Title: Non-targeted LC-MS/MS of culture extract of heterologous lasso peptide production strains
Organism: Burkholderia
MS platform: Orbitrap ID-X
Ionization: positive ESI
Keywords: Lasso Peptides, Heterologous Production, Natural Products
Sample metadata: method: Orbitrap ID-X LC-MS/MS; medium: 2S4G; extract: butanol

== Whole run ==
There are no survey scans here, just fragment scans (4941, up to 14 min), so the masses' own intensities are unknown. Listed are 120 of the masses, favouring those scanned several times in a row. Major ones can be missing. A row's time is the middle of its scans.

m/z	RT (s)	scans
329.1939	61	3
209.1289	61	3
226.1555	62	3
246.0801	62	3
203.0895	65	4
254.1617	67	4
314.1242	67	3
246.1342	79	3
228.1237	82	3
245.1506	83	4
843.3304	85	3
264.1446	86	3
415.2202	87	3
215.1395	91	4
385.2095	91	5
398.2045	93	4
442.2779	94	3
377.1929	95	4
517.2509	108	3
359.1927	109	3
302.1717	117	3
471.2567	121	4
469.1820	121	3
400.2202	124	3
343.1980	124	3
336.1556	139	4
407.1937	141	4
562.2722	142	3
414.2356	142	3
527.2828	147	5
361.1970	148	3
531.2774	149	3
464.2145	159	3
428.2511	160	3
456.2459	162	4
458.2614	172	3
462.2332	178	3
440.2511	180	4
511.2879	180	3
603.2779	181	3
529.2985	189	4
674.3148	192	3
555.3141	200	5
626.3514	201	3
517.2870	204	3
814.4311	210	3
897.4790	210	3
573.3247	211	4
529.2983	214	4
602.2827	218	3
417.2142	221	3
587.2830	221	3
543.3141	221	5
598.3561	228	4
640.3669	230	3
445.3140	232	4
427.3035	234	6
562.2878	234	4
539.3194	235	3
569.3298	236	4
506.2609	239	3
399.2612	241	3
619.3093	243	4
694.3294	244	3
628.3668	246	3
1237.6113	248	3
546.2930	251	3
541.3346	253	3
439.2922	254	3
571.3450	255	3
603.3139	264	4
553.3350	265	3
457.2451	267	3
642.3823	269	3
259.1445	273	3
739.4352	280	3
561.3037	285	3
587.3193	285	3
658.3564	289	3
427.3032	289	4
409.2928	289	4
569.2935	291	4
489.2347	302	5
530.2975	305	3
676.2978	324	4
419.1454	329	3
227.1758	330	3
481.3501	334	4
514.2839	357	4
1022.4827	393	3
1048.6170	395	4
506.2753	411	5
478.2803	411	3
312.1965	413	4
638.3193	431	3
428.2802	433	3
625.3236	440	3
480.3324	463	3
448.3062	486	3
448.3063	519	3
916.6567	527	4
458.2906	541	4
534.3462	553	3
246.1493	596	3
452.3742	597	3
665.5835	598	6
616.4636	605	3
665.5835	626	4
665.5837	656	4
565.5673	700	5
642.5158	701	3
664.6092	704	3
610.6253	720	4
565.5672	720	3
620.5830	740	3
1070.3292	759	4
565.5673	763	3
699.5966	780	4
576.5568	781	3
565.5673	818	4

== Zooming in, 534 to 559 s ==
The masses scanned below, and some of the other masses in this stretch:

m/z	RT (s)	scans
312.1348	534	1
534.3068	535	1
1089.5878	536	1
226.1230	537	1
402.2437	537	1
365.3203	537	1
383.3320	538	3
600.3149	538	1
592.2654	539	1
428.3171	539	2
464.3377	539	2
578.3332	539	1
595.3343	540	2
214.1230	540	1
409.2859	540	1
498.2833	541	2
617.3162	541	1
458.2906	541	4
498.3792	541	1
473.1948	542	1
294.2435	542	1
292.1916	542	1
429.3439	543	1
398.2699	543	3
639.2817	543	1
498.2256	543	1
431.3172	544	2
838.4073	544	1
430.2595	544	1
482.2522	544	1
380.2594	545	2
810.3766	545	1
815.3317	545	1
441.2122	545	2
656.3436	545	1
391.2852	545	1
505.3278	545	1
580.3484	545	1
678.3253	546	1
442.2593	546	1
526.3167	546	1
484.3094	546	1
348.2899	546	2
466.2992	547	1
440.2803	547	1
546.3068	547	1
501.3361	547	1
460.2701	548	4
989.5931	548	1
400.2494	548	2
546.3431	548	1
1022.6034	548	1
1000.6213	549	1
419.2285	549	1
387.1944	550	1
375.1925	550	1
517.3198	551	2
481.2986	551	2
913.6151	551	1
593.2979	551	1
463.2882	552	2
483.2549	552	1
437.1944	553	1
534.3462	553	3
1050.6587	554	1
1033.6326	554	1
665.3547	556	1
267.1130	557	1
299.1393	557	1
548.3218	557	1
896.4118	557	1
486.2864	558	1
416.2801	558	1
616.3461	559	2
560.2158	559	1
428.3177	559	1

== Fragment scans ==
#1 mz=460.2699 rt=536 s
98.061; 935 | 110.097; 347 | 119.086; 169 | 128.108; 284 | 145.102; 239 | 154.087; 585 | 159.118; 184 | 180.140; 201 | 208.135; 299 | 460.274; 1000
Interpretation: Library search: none. No formula scored well. Low-mass fragments fit 98.061 C5H8NO+.

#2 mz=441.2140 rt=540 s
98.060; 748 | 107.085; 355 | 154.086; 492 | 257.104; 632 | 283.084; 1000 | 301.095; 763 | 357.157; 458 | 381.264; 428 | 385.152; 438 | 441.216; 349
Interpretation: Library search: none. No formula scored well. Low-mass fragments fit 154.086 C8H12NO2+, 107.085 C8H11+, 98.060 C5H8NO+.

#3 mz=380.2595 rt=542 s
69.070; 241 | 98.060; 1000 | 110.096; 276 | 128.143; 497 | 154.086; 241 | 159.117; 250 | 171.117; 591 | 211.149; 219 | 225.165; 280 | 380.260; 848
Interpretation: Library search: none. Ranked ion formulas (unconfirmed): C25H34NO2+, score 0.84. Top candidate: [M+H]+ of C25H33NO2. Under C25H34NO2+: fragments: 225.165 C17H21+, 211.149 C16H19+, 171.117 C13H15+, 159.117 C12H15+, 154.086 C8H12NO2+, 128.143 C8H18N+, 110.096 C7H12N+, 98.060 C5H8NO+, 69.070 C5H9+.

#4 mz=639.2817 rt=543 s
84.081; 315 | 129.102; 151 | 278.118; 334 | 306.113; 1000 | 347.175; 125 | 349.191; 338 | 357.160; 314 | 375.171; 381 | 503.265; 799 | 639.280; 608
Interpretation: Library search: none. Ranked ion formulas (unconfirmed): C36H39N4O7+, score 0.11. Low-mass fragments fit 84.081 C5H10N+. Commonly read as 84.081 (lysine or pipecolate immonium), though other structures fit.

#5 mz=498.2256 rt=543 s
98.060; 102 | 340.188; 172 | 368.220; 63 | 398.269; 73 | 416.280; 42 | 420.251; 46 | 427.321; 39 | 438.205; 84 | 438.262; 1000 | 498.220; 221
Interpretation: The ion is C26H37KNO6+. Another ion of the same compound would help confirm this.

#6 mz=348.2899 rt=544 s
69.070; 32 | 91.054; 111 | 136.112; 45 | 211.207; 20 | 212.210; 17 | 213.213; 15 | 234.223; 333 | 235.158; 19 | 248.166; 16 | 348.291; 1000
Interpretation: The ion is C22H38NO2+.
Fragment ions: 348.291 = precursor; 234.223 = C16H28N+ (loss of C6H10O2); 211.207 = C14H27O+ (loss of C8H11NO); 136.112 = C9H14N+; 91.054 = C7H7+; 69.070 = C5H9+

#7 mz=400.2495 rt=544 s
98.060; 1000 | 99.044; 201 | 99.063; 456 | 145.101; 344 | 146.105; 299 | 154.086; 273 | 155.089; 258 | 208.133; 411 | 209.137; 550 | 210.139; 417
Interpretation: Ion formula probably C24H34NO4+. This scan alone may not settle the call.
Fragment ions: 208.133 = C12H18NO2+ (loss of C12H16O2); 154.086 = C8H12NO2+; 145.101 = C11H13+; 99.044 = C5H7O2+; 98.060 = C5H8NO+

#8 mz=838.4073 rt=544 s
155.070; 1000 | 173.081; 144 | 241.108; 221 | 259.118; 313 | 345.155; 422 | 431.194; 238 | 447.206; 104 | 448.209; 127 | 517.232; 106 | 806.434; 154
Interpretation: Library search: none. No formula scored well. Low-mass fragments fit 173.081 C8H13O4+, 155.070 C8H11O3+.

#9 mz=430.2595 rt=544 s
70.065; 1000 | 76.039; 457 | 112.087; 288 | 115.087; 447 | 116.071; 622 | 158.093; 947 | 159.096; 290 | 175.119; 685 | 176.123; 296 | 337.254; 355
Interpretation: Ion formula probably C25H36NO5+.
Fragment ions: 116.071 = C5H10NO2+; 76.039 = C2H6NO2+; 70.065 = C4H8N+

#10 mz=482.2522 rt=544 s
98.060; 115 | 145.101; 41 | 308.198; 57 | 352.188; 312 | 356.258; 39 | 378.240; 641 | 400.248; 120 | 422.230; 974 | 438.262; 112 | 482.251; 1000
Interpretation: Tentatively Spliceostatin E, CC(=O)OC(C)C=CC(=O)NC1CC(C)C(CC=C(C)C=CC2CC(C)=CC(=O)O2)OC1C (C26H37NO6, [M+Na]+).
Fragment ions: 482.251 = precursor; 438.262 = C25H37NNaO4+ (loss of CO2); 422.230 = C24H33NNaO4+ (loss of C2H4O2); 400.248 = C24H34NO4+ (loss of C2H3NaO2); 378.240 = C23H33NNaO2+ (loss of C3H4O4); 356.258 = C23H34NO2+ (loss of C3H3NaO4); 352.188 = C20H27NNaO3+ (loss of C6H10O3); 308.198 = C19H27NNaO+ (loss of C7H10O5); 145.101 = C11H13+; 98.060 = C5H8NO+
Candidates for C26H37NO6 [M+Na]+, with the chance of each: 0.66 Spliceostatin E, CC(=O)OC(C)C=CC(=O)NC1CC(C)C(CC=C(C)C=CC2CC(C)=CC(=O)O2)OC1C; 0.34 not listed

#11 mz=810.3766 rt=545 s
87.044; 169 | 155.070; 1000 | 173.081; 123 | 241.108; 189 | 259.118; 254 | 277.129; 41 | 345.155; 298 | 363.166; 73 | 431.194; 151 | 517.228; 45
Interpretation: [M+NH4]+ of C36H56O19, probably CC(O)CC(=O)OC(C)CC(=O)OC(C)CC(=O)OC(C)CC(=O)OC(C)CC(=O)OC(C)CC(=O)OC(C)CC(=O)OC(C)CC(=O)OC(C)CC(=O)O.
Fragment ions: 517.228 = C24H37O12+; 431.194 = C23H29NO7+•; 363.166 = C16H27O9+; 345.155 = C16H25O8+; 277.129 = C12H21O7+; 259.118 = C12H19O6+; 241.108 = C12H17O5+; 173.081 = C8H13O4+; 155.070 = C8H11O3+; 87.044 = C4H7O2+
Candidates for C36H56O19 [M+NH4]+, with the chance of each: 0.75 CC(O)CC(=O)OC(C)CC(=O)OC(C)CC(=O)OC(C)CC(=O)OC(C)CC(=O)OC(C)CC(=O)OC(C)CC(=O)OC(C)CC(=O)OC(C)CC(=O)O; 0.25 not listed

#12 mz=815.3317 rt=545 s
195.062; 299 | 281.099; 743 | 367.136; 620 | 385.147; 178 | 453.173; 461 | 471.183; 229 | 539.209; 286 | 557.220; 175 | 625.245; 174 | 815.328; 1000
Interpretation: Elutes with scan 11, and the two masses fit one molecule, C36H56O19, as [M+NH4]+ there and [M+Na]+ here. [M+Na]+ of C36H56O19, probably CC(O)CC(=O)OC(C)CC(=O)OC(C)CC(=O)OC(C)CC(=O)OC(C)CC(=O)OC(C)CC(=O)OC(C)CC(=O)OC(C)CC(=O)OC(C)CC(=O)O.
Fragment ions: 815.328 = precursor; 625.245 = C28H42NaO14+ (loss of C8H14O5); 557.220 = C24H38NaO13+; 539.209 = C24H36NaO12+; 471.183 = C20H32NaO11+; 453.173 = C20H30NaO10+; 385.147 = C16H26NaO9+; 367.136 = C16H24NaO8+; 281.099 = C12H18NaO6+; 195.062 = C8H12NaO4+
Candidates for C36H56O19 [M+Na]+, with the chance of each: 0.79 CC(O)CC(=O)OC(C)CC(=O)OC(C)CC(=O)OC(C)CC(=O)OC(C)CC(=O)OC(C)CC(=O)OC(C)CC(=O)OC(C)CC(=O)OC(C)CC(=O)O; 0.21 not listed

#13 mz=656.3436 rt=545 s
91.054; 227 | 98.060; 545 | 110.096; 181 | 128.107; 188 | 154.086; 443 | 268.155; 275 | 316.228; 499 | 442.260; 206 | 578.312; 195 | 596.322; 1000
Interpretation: Ion formula probably C36H50NO10+.
Fragment ions: 596.322 = C34H46NO8+ (loss of C2H4O2); 578.312 = C34H44NO7+ (loss of C2H6O3); 442.260 = C26H36NO5+; 316.228 = C20H30NO2+; 268.155 = C14H22NO4+; 154.086 = C8H12NO2+; 128.107 = C7H14NO+; 110.096 = C7H12N+; 98.060 = C5H8NO+; 91.054 = C7H7+

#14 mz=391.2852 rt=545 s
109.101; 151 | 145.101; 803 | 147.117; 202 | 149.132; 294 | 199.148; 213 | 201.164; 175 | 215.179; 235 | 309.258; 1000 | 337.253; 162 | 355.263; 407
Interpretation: Level 2: 12-Ketolithocholic acid | C24H38O4 | [M+H]+ | CC(CCC(=O)O)C1CCC2C3CCC4CC(O)CCC4(C)C3CC(=O)C12C.
Fragment ions: 355.263 = C24H35O2+ (loss of 2 H2O); 337.253 = C24H33O+ (loss of 3 H2O); 309.258 = C23H33+; 215.179 = C16H23+ (loss of C8H16O4); 201.164 = C15H21+ (loss of C9H18O4); 199.148 = C15H19+ (loss of C9H20O4); 149.132 = C11H17+; 147.117 = C11H15+; 145.101 = C11H13+; 109.101 = C8H13+

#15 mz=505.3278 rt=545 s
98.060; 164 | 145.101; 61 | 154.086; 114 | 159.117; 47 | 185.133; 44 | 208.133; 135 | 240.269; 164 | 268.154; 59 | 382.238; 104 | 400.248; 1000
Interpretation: Ion C28H45N2O6+, likely [M+NH4]+ of C28H41NO6; structure open.
Fragment ions: 400.248 = C24H34NO4+ (loss of C4H11NO2); 268.154 = C14H22NO4+; 240.269 = C16H34N+; 208.133 = C12H18NO2+; 185.133 = C14H17+; 159.117 = C12H15+; 154.086 = C8H12NO2+; 145.101 = C11H13+; 98.060 = C5H8NO+
Candidates for C28H41NO6 [M+NH4]+, with the chance of each: 0.12 CC(C=CC1CC(C)=CC(=O)O1)=CCC1OC(C)C(NC(=O)C=CC(C)OC(=O)C(C)C)CC1C (in silico); 0.88 not listed

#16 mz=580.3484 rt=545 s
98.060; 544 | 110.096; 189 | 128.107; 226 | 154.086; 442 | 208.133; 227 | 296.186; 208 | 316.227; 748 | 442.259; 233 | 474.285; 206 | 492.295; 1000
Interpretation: Ion C31H50NO9+, likely [M+H]+ of C31H49NO9; structure open.
Fragment ions: 492.295 = C27H42NO7+ (loss of C4H8O2); 474.285 = C27H40NO6+ (loss of C4H10O3); 316.227 = C20H30NO2+; 296.186 = C16H26NO4+; 208.133 = C12H18NO2+; 154.086 = C8H12NO2+; 128.107 = C7H14NO+; 110.096 = C7H12N+; 98.060 = C5H8NO+

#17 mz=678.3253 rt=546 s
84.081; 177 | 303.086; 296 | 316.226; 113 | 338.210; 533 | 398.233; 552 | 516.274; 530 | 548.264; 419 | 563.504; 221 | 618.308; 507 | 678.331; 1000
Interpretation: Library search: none. Ranked ion formulas (unconfirmed): C36H49NNaO10+, score 0.14. Mass differences fit C6H10O5 to 516.274. Low-mass fragments fit 84.081 C5H10N+. Commonly read as 84.081 (lysine or pipecolate immonium), though other structures fit.

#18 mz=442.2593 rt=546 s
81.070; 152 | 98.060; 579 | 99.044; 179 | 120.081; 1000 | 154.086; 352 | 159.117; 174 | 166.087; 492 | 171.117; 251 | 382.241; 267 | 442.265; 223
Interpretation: The ion is C26H36NO5+.
Fragment ions: 171.117 = C13H15+; 166.087 = C9H12NO2+; 159.117 = C12H15+; 154.086 = C8H12NO2+; 120.081 = C8H10N+; 99.044 = C5H7O2+; 98.060 = C5H8NO+; 81.070 = C6H9+

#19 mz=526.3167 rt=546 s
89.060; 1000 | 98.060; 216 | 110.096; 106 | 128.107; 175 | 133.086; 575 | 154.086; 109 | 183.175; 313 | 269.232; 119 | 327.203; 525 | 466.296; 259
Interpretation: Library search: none. No formula scored well. Mass differences fit C2H4O2 to 466.296. Low-mass fragments fit 154.086 C8H12NO2+, 133.086 C6H13O3+, 128.107 C7H14NO+, 110.096 C7H12N+, 98.060 C5H8NO+, 89.060 C4H9O2+. Commonly read as 133.086 (polyethylene glycol unit), 89.060 (polyethylene glycol unit), though other structures fit.

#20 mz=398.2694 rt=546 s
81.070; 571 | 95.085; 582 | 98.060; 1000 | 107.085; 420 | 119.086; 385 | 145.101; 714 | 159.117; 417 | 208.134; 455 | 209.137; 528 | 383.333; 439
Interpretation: Ion formula probably C25H36NO3+.
Fragment ions: 208.134 = C12H18NO2+ (loss of C13H18O); 159.117 = C12H15+; 145.101 = C11H13+; 119.086 = C9H11+; 107.085 = C8H11+; 98.060 = C5H8NO+; 95.085 = C7H11+; 81.070 = C6H9+

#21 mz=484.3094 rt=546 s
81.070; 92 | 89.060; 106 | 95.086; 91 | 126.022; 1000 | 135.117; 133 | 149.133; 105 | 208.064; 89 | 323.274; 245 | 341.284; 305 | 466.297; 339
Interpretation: C26H45NO5S, seen as [M+H]+. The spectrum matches Taurolithocholic acid, CC(CCC(=O)NCCS(=O)(=O)O)C1CCC2C3CCC4CC(O)CCC4(C)C3CCC12C (MSI level 2).
Fragment ions: 466.297 = C26H44NO4S+ (loss of H2O); 341.284 = C24H37O+; 323.274 = C24H35+; 208.064 = C7H14NO4S+ (piece *C(C)CCC(=O)NCCS(=O)(=O)O); 149.133 = C11H17+; 135.117 = C10H15+; 126.022 = C2H8NO3S+; 95.086 = C7H11+; 81.070 = C6H9+

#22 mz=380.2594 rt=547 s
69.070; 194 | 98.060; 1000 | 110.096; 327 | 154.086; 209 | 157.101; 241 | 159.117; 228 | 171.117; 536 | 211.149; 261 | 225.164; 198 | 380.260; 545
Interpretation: Ion formula probably C25H34NO2+. May be an in-source fragment.
Fragment ions: 380.260 = precursor; 225.164 = C17H21+ (loss of C8H13NO2); 211.149 = C16H19+ (loss of C9H15NO2); 171.117 = C13H15+; 159.117 = C12H15+; 157.101 = C12H13+; 154.086 = C8H12NO2+; 110.096 = C7H12N+; 98.060 = C5H8NO+; 69.070 = C5H9+

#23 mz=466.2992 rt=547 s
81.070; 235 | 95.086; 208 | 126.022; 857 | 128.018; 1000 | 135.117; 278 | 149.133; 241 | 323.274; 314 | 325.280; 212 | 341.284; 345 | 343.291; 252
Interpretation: Elutes with scan 21, and the two masses fit one molecule, C26H45NO5S, as [M+H]+ there and [M+H-H2O]+ here. The ion is then C26H44NO4S+.
Fragment ions: 341.284 = C24H37O+ (loss of C2H7NO3S); 323.274 = C24H35+; 149.133 = C11H17+; 135.117 = C10H15+; 126.022 = C2H8NO3S+; 95.086 = C7H11+; 81.070 = C6H9+

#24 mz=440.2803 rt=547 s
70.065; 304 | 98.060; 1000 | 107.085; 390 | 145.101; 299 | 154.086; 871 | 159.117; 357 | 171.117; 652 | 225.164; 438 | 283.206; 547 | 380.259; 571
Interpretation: The ion is C27H38NO4+.
Fragment ions: 380.259 = C25H34NO2+ (loss of C2H4O2); 283.206 = C20H27O+ (loss of C7H11NO3); 225.164 = C17H21+; 171.117 = C13H15+; 159.117 = C12H15+; 154.086 = C8H12NO2+; 145.101 = C11H13+; 107.085 = C8H11+; 98.060 = C5H8NO+; 70.065 = C4H8N+

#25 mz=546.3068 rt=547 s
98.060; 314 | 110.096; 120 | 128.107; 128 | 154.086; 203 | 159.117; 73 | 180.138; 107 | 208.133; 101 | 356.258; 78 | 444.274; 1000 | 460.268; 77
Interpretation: The ion is C30H44NO8+.
Fragment ions: 460.268 = C26H38NO6+ (loss of C4H6O2); 444.274 = C26H38NO5+ (loss of C4H6O3); 356.258 = C23H34NO2+ (loss of C7H10O6); 208.133 = C12H18NO2+; 180.138 = C11H18NO+; 159.117 = C12H15+; 154.086 = C8H12NO2+; 128.107 = C7H14NO+; 110.096 = C7H12N+; 98.060 = C5H8NO+

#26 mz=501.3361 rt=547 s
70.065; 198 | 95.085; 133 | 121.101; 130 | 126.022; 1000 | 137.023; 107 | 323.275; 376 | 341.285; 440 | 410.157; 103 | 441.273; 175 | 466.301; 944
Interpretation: Appears at about the same time as scan 21, and together they fit one molecule, C26H45NO5S, as [M+H]+ there and [M+NH4]+ here. [M+NH4]+ of C26H45NO5S; probably Taurolithocholic acid, CC(CCC(=O)NCCS(=O)(=O)O)C1CCC2C3CCC4CC(O)CCC4(C)C3CCC12C or a near isomer.

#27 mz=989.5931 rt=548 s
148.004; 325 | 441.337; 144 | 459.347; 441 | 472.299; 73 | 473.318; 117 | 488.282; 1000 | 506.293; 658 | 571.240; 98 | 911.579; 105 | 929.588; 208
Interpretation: Comes out with scan 21, and the two masses fit one molecule, C26H45NO5S, as [M+H]+ there and [2M+Na]+ here. So this ion is probably C52H90N2NaO10S2+.
Fragment ions: 929.588 = C50H86N2NaO10S+ (loss of C2H4S); 911.579 = C50H84N2NaO9S+ (loss of C2H6OS); 571.240 = C28H43O8S2+; 459.347 = C29H47O4+

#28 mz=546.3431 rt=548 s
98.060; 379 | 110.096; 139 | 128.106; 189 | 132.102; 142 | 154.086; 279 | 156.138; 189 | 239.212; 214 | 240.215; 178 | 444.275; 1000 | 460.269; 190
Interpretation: The ion is C31H48NO7+.
Fragment ions: 460.269 = C26H38NO6+ (loss of C5H10O); 444.275 = C26H38NO5+ (loss of C5H10O2); 156.138 = C9H18NO+; 154.086 = C8H12NO2+; 132.102 = C6H14NO2+; 128.106 = C7H14NO+; 110.096 = C7H12N+; 98.060 = C5H8NO+

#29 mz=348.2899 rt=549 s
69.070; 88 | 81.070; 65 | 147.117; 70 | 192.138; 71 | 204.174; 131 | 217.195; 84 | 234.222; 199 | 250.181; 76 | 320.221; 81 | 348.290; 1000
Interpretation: Ion formula probably C22H38NO2+.
Fragment ions: 348.290 = precursor; 250.181 = C15H24NO2+ (loss of C7H14); 234.222 = C16H28N+ (loss of C6H10O2); 217.195 = C16H25+ (loss of C6H13NO2); 204.174 = C14H22N+ (loss of C8H16O2); 192.138 = C12H18NO+ (loss of C10H20O); 147.117 = C11H15+; 81.070 = C6H9+; 69.070 = C5H9+

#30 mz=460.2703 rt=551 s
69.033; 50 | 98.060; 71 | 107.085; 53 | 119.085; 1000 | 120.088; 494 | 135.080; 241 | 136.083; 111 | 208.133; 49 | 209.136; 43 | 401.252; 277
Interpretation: Ion formula probably C26H38NO6+. Another ion of the same compound would help confirm this.
Fragment ions: 208.133 = C12H18NO2+; 135.080 = C9H11O+; 119.085 = C9H11+; 107.085 = C8H11+; 98.060 = C5H8NO+; 69.033 = C4H5O+

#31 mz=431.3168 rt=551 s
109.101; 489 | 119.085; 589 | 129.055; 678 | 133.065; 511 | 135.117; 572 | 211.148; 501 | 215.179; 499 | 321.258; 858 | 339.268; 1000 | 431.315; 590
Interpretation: The ion is C27H43O4+.
Fragment ions: 431.315 = precursor; 339.268 = C24H35O+ (loss of C3H8O3); 321.258 = C24H33+; 215.179 = C16H23+; 211.148 = C16H19+; 135.117 = C10H15+; 133.065 = C9H9O+; 129.055 = C6H9O3+; 119.085 = C9H11+; 109.101 = C8H13+
Candidates for C27H46O6 [M+H-2H2O]+, with the chance of each: 0.07 CC(CCC(=O)OCC(O)CO)C1CCC2C3CCC4CC(O)CCC4(C)C3CC(O)C12C (in silico); 0.04 CC(CCC(=O)OCC(O)CO)C1CCC2C3C(O)CC4CC(O)CCC4(C)C3CCC12C (in silico); 0.89 not listed

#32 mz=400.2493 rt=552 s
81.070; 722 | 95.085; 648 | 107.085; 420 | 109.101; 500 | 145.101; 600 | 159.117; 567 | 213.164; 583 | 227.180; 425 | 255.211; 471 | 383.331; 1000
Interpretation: Ion formula probably C24H34NO4+.
Fragment ions: 255.211 = C19H27+ (loss of C5H7NO4); 227.180 = C17H23+ (loss of C7H11NO4); 213.164 = C16H21+ (loss of C8H13NO4); 159.117 = C12H15+; 145.101 = C11H13+; 109.101 = C8H13+; 107.085 = C8H11+; 95.085 = C7H11+; 81.070 = C6H9+

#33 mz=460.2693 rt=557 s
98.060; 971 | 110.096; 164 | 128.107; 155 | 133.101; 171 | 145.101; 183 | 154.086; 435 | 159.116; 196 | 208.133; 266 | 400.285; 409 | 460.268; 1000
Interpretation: The ion is C26H38NO6+.
Fragment ions: 460.268 = precursor; 208.133 = C12H18NO2+; 159.116 = C12H15+; 154.086 = C8H12NO2+; 145.101 = C11H13+; 133.101 = C10H13+; 128.107 = C7H14NO+; 110.096 = C7H12N+; 98.060 = C5H8NO+

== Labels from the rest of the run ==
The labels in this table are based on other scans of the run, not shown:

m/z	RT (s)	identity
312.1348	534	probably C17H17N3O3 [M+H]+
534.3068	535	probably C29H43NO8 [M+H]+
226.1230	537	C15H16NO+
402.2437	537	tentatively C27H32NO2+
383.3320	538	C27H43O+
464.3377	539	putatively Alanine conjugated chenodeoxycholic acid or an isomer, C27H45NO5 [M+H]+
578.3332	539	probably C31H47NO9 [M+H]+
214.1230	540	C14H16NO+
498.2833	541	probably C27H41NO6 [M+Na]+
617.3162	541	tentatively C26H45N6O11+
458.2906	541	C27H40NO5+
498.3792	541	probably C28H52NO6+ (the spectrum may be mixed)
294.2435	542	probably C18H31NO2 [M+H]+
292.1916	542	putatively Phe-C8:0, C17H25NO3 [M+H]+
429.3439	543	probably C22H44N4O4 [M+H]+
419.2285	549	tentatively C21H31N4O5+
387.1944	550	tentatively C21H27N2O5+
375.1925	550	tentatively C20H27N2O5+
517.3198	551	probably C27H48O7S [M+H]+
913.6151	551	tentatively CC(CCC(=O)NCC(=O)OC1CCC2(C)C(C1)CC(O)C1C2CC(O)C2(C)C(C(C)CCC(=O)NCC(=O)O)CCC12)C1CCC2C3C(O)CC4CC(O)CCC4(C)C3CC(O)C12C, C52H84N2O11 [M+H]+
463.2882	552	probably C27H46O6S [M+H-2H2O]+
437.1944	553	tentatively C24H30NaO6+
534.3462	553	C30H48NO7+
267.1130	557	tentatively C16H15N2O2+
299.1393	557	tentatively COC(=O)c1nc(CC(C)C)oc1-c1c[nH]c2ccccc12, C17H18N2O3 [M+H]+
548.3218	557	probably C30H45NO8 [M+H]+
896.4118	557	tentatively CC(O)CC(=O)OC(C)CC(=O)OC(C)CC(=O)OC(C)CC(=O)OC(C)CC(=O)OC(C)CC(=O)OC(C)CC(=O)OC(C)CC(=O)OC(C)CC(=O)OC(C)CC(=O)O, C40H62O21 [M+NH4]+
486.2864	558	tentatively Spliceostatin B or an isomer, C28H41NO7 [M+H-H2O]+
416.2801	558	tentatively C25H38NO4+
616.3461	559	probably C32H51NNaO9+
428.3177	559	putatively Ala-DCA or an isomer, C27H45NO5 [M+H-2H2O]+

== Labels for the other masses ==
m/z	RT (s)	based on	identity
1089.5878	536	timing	probably [2M+Na]+ of the molecule that gives 534.3068 (C29H43NO8)
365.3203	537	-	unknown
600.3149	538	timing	probably [M+Na]+ of the molecule that gives 578.3332 (C31H47NO9)
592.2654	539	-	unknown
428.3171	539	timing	probably [M+H-2H2O]+ of the molecule that gives 464.3377 (putatively Alanine conjugated chenodeoxycholic acid or an isomer)
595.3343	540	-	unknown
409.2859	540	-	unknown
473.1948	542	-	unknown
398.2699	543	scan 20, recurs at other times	tentatively C25H36NO3+ (perhaps background, or a peak's tail)
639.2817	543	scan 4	unknown
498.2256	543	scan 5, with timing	probably [M+K]+ of the molecule that gives 482.2522 (tentatively Spliceostatin E)
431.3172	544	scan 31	C27H43O4+
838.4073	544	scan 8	unknown
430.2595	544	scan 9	tentatively C25H36NO5+
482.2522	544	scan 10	tentatively Spliceostatin E, C26H37NO6 [M+Na]+
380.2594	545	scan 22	tentatively C25H34NO2+
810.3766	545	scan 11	likely CC(O)CC(=O)OC(C)CC(=O)OC(C)CC(=O)OC(C)CC(=O)OC(C)CC(=O)OC(C)CC(=O)OC(C)CC(=O)OC(C)CC(=O)OC(C)CC(=O)O, C36H56O19 [M+NH4]+, usually a lab contaminant
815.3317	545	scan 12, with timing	probably [M+Na]+ of the molecule that gives 810.3766 (C36H56O19), usually a lab contaminant
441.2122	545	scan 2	unknown
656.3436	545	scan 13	tentatively C36H50NO10+
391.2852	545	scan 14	putatively 12-Ketolithocholic acid, C24H38O4 [M+H]+
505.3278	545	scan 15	probably C28H41NO6 [M+NH4]+
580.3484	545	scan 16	probably C31H49NO9 [M+H]+
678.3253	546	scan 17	unknown
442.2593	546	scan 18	C26H36NO5+
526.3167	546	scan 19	unknown
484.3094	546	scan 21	putatively Taurolithocholic acid, C26H45NO5S [M+H]+
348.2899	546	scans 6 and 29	C22H38NO2+
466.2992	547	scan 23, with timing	probably [M+H-H2O]+ of the molecule that gives 484.3094 (putatively Taurolithocholic acid)
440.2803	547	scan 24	C27H38NO4+
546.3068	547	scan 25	C30H44NO8+
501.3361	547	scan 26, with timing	probably [M+NH4]+ of the molecule that gives 484.3094 (putatively Taurolithocholic acid)
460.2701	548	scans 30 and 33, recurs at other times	tentatively C26H38NO6+ (perhaps background, or a peak's tail)
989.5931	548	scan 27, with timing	probably [2M+Na]+ of the molecule that gives 484.3094 (putatively Taurolithocholic acid)
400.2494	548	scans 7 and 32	tentatively C24H34NO4+
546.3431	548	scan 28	C31H48NO7+
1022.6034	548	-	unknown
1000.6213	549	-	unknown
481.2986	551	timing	probably [M+H-2H2O]+ of the molecule that gives 517.3198 (C27H48O7S)
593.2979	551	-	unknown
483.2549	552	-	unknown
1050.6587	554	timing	probably [2M+NH4]+ of the molecule that gives 517.3198 (C27H48O7S)
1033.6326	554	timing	probably [2M+H]+ of the molecule that gives 517.3198 (C27H48O7S)
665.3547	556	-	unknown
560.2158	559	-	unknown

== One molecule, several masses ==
- At 535 s, 2 masses probably come from one molecule, C29H43NO8: 534.3068 [M+H]+ and 1089.5878 [2M+Na]+.
- At 539 s, 2 masses probably come from one molecule, putatively Alanine conjugated chenodeoxycholic acid or an isomer (C27H45NO5): 464.3377 [M+H]+ and 428.3171 [M+H-2H2O]+.
- At 539 s, 2 masses probably come from one molecule, C31H47NO9: 578.3332 [M+H]+ and 600.3149 [M+Na]+.
- At 544 s, 2 masses probably come from one molecule, tentatively Spliceostatin E (C26H37NO6): 482.2522 [M+Na]+ and 498.2256 [M+K]+.
- At 545 s, 2 masses probably come from one molecule, likely CC(O)CC(=O)OC(C)CC(=O)OC(C)CC(=O)OC(C)CC(=O)OC(C)CC(=O)OC(C)CC(=O)OC(C)CC(=O)OC(C)CC(=O)OC(C)CC(=O)O (C36H56O19), usually a lab contaminant: 810.3766 [M+NH4]+ and 815.3317 [M+Na]+.
- At 546 s, 4 masses probably come from one molecule, putatively Taurolithocholic acid (C26H45NO5S): 484.3094 [M+H]+, 501.3361 [M+NH4]+, 466.2992 [M+H-H2O]+ and 989.5931 [2M+Na]+.
- At 551 s, 4 masses probably come from one molecule, C27H48O7S: 517.3198 [M+H]+, 481.2986 [M+H-2H2O]+, 1033.6326 [2M+H]+ and 1050.6587 [2M+NH4]+.